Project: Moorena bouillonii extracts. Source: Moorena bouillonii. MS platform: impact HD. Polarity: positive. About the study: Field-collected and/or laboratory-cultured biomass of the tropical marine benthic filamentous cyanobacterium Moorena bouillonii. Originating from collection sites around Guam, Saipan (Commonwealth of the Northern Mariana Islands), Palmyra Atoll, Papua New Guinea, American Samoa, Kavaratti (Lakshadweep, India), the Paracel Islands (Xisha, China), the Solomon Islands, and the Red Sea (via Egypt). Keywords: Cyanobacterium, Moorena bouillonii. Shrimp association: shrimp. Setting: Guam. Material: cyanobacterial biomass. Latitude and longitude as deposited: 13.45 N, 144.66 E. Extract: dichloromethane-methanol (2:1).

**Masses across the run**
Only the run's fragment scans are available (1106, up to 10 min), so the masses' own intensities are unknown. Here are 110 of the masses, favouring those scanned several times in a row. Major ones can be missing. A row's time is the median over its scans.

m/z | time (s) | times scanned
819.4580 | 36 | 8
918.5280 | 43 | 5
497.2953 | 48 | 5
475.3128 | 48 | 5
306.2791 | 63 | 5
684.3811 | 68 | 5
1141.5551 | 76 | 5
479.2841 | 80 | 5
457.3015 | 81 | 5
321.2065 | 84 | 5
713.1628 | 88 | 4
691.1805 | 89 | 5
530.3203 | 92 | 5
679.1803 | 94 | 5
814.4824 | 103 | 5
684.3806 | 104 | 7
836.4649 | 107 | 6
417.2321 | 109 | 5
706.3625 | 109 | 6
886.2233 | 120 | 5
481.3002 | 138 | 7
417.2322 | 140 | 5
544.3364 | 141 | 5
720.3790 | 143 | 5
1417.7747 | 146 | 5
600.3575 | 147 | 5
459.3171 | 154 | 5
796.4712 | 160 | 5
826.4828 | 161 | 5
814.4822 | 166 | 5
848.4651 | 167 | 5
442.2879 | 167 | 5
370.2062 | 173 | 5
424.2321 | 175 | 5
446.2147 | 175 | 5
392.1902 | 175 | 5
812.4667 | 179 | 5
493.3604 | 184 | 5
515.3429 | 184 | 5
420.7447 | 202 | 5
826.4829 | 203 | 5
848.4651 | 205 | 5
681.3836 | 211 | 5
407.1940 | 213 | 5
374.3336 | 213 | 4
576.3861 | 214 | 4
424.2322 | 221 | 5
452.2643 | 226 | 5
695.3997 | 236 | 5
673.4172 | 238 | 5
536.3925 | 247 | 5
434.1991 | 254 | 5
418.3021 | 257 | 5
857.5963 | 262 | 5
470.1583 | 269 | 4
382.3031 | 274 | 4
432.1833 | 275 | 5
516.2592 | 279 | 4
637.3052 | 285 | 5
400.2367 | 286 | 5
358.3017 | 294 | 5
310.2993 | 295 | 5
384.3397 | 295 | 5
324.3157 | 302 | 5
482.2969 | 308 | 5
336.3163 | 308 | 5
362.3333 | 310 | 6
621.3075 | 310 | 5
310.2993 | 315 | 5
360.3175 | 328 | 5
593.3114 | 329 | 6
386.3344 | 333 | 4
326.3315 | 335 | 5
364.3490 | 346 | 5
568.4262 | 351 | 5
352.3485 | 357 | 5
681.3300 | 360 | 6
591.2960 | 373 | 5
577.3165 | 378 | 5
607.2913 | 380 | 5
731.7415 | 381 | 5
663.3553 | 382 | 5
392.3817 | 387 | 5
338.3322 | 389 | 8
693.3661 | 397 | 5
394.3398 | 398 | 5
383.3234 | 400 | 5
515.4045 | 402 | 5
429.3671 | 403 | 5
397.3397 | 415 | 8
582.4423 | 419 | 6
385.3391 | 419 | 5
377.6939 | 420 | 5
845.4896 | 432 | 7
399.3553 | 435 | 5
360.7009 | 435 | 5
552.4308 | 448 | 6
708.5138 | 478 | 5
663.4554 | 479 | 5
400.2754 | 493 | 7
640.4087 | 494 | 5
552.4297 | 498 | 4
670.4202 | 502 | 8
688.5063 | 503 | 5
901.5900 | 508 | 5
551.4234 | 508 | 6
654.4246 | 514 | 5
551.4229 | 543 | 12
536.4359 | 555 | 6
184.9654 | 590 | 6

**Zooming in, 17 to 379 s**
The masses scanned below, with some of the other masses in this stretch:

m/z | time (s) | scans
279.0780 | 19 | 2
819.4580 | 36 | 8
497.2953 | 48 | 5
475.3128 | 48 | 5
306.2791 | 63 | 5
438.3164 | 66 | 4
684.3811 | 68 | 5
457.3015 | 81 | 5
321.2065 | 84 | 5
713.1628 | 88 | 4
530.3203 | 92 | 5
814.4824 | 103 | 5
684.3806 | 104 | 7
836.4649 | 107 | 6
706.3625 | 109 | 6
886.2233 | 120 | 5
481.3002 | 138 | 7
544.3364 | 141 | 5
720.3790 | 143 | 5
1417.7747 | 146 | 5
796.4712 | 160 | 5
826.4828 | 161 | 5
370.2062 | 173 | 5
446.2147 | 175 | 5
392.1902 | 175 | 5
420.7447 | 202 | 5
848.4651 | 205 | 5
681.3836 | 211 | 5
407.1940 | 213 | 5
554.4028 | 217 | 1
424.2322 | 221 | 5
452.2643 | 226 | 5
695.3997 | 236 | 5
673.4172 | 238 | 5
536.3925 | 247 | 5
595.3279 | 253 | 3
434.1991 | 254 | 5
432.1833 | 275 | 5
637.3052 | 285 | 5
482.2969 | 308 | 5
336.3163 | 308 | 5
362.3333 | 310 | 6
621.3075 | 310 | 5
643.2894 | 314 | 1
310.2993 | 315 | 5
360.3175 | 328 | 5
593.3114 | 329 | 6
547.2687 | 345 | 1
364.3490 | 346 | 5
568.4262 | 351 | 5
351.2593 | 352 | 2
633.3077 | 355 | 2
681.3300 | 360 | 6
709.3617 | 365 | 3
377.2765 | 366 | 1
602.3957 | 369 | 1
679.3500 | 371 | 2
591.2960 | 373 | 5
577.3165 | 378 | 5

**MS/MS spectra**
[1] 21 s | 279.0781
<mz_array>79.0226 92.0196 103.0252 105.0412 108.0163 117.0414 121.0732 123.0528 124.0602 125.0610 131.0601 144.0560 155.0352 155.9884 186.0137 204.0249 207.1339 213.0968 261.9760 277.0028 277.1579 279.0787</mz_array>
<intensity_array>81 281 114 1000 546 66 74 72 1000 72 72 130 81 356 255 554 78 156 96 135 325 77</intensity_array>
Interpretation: Small ions: 131.0601 C8H7N2+.

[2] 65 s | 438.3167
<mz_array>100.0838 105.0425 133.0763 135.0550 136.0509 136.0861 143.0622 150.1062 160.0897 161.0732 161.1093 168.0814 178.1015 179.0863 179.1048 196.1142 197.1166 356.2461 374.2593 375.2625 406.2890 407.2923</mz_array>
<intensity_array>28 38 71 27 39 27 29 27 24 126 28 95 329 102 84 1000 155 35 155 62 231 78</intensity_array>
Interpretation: Neutral losses: CH4O to 406.2890. Small ions: 168.0814 C12H10N+, 133.0763 C8H9N2+.

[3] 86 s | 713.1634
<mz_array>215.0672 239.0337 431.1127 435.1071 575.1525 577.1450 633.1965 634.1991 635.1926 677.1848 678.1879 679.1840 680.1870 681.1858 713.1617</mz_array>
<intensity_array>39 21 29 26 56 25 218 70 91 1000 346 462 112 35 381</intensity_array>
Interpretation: Neutral losses: HCl to 677.1848, HPO3 to 633.1965.

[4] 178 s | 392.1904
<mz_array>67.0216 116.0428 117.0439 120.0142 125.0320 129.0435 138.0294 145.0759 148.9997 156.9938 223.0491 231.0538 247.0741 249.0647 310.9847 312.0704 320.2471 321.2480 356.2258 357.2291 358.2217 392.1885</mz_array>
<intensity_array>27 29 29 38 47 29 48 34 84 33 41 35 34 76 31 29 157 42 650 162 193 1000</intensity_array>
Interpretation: Small ions: 145.0759 C9H9N2+, 138.0294 C5H4N3O2+.

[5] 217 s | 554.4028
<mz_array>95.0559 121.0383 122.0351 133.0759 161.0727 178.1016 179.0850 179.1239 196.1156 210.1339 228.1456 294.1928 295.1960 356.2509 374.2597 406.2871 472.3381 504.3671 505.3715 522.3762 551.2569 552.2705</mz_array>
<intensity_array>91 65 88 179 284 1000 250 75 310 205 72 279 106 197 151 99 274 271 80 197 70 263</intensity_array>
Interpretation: Neutral losses: CH4O to 522.3762. Small ions: 133.0759 C8H9N2+, 122.0351 C5H4N3O+.

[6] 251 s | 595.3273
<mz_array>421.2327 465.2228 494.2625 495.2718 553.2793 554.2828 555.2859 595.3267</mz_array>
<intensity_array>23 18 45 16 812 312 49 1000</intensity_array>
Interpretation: Neutral losses: C3H6 to 553.2793. Formula candidates: C33H48NaO8+ 0.11.

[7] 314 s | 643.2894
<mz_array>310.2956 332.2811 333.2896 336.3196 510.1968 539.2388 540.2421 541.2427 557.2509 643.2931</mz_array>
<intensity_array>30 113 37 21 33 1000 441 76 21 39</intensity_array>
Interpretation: C32H41F2N6O4S+ fits the precursor's mass; [M+H]+ of C32H40F2N6O4S. Structure not assigned.

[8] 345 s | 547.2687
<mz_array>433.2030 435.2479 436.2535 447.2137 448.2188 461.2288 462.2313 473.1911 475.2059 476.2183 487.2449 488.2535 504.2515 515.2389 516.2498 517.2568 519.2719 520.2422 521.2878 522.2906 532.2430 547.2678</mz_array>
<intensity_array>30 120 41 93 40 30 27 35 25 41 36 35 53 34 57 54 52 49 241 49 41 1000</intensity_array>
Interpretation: Tentative composition C31H40NaO7+. This scan alone may not settle the call.

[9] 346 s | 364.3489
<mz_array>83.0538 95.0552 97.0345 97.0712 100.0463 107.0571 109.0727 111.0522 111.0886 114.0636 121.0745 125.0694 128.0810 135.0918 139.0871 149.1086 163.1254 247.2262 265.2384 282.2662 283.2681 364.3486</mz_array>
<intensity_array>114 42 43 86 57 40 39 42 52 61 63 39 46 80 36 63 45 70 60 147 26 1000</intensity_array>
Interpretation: Small ions: 139.0871 C7H11N2O+, 135.0918 C8H11N2+.

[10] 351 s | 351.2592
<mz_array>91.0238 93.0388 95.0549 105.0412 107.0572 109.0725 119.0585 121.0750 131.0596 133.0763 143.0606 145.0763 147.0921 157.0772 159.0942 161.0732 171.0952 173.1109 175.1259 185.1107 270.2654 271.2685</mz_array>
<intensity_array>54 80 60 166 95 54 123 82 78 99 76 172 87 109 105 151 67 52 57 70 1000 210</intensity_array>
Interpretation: Small ions: 147.0921 C9H11N2+, 145.0763 C9H9N2+, 143.0606 C9H7N2+, 133.0763 C8H9N2+.

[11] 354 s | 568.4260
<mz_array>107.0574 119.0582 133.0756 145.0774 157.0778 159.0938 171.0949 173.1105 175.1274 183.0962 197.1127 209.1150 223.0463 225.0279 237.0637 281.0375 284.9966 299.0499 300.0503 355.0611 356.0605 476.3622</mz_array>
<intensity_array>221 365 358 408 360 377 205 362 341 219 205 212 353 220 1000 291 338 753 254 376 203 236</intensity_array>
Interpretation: Small ions: 133.0756 C8H9N2+.

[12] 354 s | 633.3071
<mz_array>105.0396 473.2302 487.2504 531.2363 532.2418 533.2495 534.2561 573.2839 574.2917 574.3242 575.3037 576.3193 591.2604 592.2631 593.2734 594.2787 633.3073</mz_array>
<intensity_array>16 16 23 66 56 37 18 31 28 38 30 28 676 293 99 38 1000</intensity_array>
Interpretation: Tentative composition C38H41N4O5+. Another ion of the same compound would help confirm this. (p = 0.51).
Peak formulas, by exact mass: 633.3073 C38H41N4O5+ precursor | 591.2604 C35H35N4O5+ | 573.2839 C36H37N4O3+

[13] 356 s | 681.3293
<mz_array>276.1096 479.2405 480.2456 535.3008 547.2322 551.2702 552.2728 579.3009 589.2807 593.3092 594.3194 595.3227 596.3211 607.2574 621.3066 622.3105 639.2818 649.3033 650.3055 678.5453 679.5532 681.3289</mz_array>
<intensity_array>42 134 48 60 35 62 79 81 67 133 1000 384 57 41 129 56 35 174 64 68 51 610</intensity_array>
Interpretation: Neutral losses: CH4O to 649.3033, C2H4O2 to 621.3066.

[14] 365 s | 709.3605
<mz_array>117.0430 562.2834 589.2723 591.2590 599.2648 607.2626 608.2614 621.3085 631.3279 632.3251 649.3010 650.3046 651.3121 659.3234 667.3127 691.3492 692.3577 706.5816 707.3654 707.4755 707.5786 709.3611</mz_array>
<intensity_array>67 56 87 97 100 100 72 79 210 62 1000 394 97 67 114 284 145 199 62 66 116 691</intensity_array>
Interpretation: Tentative composition C41H49N4O7+. (p = 0.63).
Peak formulas, by exact mass: 709.3611 C41H49N4O7+ precursor | 692.3577 C41H48N4O6+• | 691.3492 C41H47N4O6+ | 667.3127 C38H43N4O7+ | 659.3234 C40H43N4O5+ | 649.3010 C38H41N4O6+ | 631.3279 C39H43N4O4+ | 591.2590 C35H35N4O5+ | 562.2834 C39H36N3O+

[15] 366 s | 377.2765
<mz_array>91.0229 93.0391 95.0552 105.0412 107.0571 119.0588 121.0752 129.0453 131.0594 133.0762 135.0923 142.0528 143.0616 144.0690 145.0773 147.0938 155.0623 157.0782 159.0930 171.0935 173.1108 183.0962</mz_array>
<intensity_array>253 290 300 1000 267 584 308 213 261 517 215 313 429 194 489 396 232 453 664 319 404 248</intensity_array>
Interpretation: Small ions: 135.0923 C8H11N2+, 133.0762 C8H9N2+, 129.0453 C8H5N2+.

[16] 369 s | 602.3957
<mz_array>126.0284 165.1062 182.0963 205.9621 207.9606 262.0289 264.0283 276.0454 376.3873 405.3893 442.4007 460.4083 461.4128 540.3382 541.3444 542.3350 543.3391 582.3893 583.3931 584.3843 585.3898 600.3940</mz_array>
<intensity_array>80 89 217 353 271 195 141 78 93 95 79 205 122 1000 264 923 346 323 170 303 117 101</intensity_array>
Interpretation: Neutral losses: H2O to 584.3843, HF to 582.3893.

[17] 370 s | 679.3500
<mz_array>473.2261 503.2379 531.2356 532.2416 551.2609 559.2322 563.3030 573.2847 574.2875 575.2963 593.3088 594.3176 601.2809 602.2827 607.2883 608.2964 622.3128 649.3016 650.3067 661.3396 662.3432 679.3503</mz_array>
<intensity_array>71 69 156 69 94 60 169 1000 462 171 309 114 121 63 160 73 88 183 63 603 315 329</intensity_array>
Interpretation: Ion C41H48FN4O2S+; neutral C41H47FN4O2S, RDBE 20; structure open.
Peak formulas, by exact mass: 679.3503 C41H48FN4O2S+ precursor | 662.3432 C41H47FN4OS+• | 661.3396 C41H46FN4OS+ | 649.3016 C39H42FN4O2S+ | 607.2883 C37H40FN4OS+ | 602.2827 C38H40N3O2S+ | 573.2847 C39H40FNS+• | 563.3030 C38H42FNS+• | 531.2356 C36H35O2S+ | 503.2379 C35H32FO2+

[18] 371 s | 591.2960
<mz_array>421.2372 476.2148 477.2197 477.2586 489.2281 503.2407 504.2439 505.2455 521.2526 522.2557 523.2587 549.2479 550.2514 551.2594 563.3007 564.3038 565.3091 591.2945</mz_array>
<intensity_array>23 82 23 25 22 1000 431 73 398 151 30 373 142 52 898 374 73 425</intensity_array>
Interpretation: Neutral losses: CO to 563.3007, C3H6 to 549.2479.

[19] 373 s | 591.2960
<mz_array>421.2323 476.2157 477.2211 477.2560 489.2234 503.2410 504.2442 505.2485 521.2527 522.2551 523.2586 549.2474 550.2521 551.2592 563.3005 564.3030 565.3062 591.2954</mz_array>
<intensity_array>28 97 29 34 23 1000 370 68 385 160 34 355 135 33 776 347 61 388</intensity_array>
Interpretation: Neutral losses: CO to 563.3005, C3H6 to 549.2474.

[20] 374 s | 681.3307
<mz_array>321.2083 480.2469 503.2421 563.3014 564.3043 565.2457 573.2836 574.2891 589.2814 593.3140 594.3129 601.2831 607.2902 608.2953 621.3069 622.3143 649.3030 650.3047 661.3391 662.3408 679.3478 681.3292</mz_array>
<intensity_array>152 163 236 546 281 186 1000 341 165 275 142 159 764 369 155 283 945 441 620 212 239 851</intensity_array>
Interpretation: Neutral losses: CH4O to 649.3030, C2H4O2 to 621.3069.

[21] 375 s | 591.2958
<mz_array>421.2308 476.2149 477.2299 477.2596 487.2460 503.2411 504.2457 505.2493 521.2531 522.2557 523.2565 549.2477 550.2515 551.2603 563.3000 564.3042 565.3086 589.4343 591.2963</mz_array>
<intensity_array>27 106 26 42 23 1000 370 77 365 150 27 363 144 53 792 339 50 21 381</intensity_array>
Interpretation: Neutral losses: CO to 563.3000, C3H6 to 549.2477.

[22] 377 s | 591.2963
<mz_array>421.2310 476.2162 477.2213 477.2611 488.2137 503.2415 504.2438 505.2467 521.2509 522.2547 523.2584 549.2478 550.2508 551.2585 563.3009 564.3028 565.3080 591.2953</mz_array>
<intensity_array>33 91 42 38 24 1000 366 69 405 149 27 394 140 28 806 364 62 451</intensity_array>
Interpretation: Neutral losses: CO to 563.3009, C3H6 to 549.2478.

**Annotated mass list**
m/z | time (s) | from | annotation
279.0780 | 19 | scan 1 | no label
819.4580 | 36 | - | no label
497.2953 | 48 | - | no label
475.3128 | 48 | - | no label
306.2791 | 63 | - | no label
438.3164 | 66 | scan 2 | no label
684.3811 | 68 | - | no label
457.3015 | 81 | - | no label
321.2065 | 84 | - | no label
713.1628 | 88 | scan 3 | no label
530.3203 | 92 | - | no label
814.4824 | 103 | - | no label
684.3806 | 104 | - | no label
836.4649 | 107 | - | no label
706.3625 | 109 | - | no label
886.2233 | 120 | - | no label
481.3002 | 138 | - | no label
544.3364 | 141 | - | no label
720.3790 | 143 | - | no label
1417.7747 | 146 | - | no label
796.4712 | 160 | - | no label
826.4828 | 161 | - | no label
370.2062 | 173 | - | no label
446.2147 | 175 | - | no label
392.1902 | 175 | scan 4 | no label
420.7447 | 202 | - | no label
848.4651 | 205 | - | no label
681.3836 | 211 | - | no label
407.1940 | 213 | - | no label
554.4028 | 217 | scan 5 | no label
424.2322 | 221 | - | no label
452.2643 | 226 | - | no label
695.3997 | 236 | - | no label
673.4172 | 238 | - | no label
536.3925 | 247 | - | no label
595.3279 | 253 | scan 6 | no label
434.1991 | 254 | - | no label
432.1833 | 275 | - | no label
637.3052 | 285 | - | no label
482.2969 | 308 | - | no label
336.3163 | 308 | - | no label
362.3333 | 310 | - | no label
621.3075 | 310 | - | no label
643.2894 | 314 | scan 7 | probably C32H40F2N6O4S [M+H]+
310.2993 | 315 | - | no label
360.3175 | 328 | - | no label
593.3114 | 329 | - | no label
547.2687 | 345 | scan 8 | tentatively C31H40NaO7+
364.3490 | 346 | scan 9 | no label
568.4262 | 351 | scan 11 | no label
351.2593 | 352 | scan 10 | no label
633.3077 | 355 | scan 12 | tentatively C38H41N4O5+
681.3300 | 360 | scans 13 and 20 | no label
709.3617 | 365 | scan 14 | tentatively C41H49N4O7+
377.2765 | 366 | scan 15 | no label
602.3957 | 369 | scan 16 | no label
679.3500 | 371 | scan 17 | C41H48FN4O2S+
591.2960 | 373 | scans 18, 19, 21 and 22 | no label
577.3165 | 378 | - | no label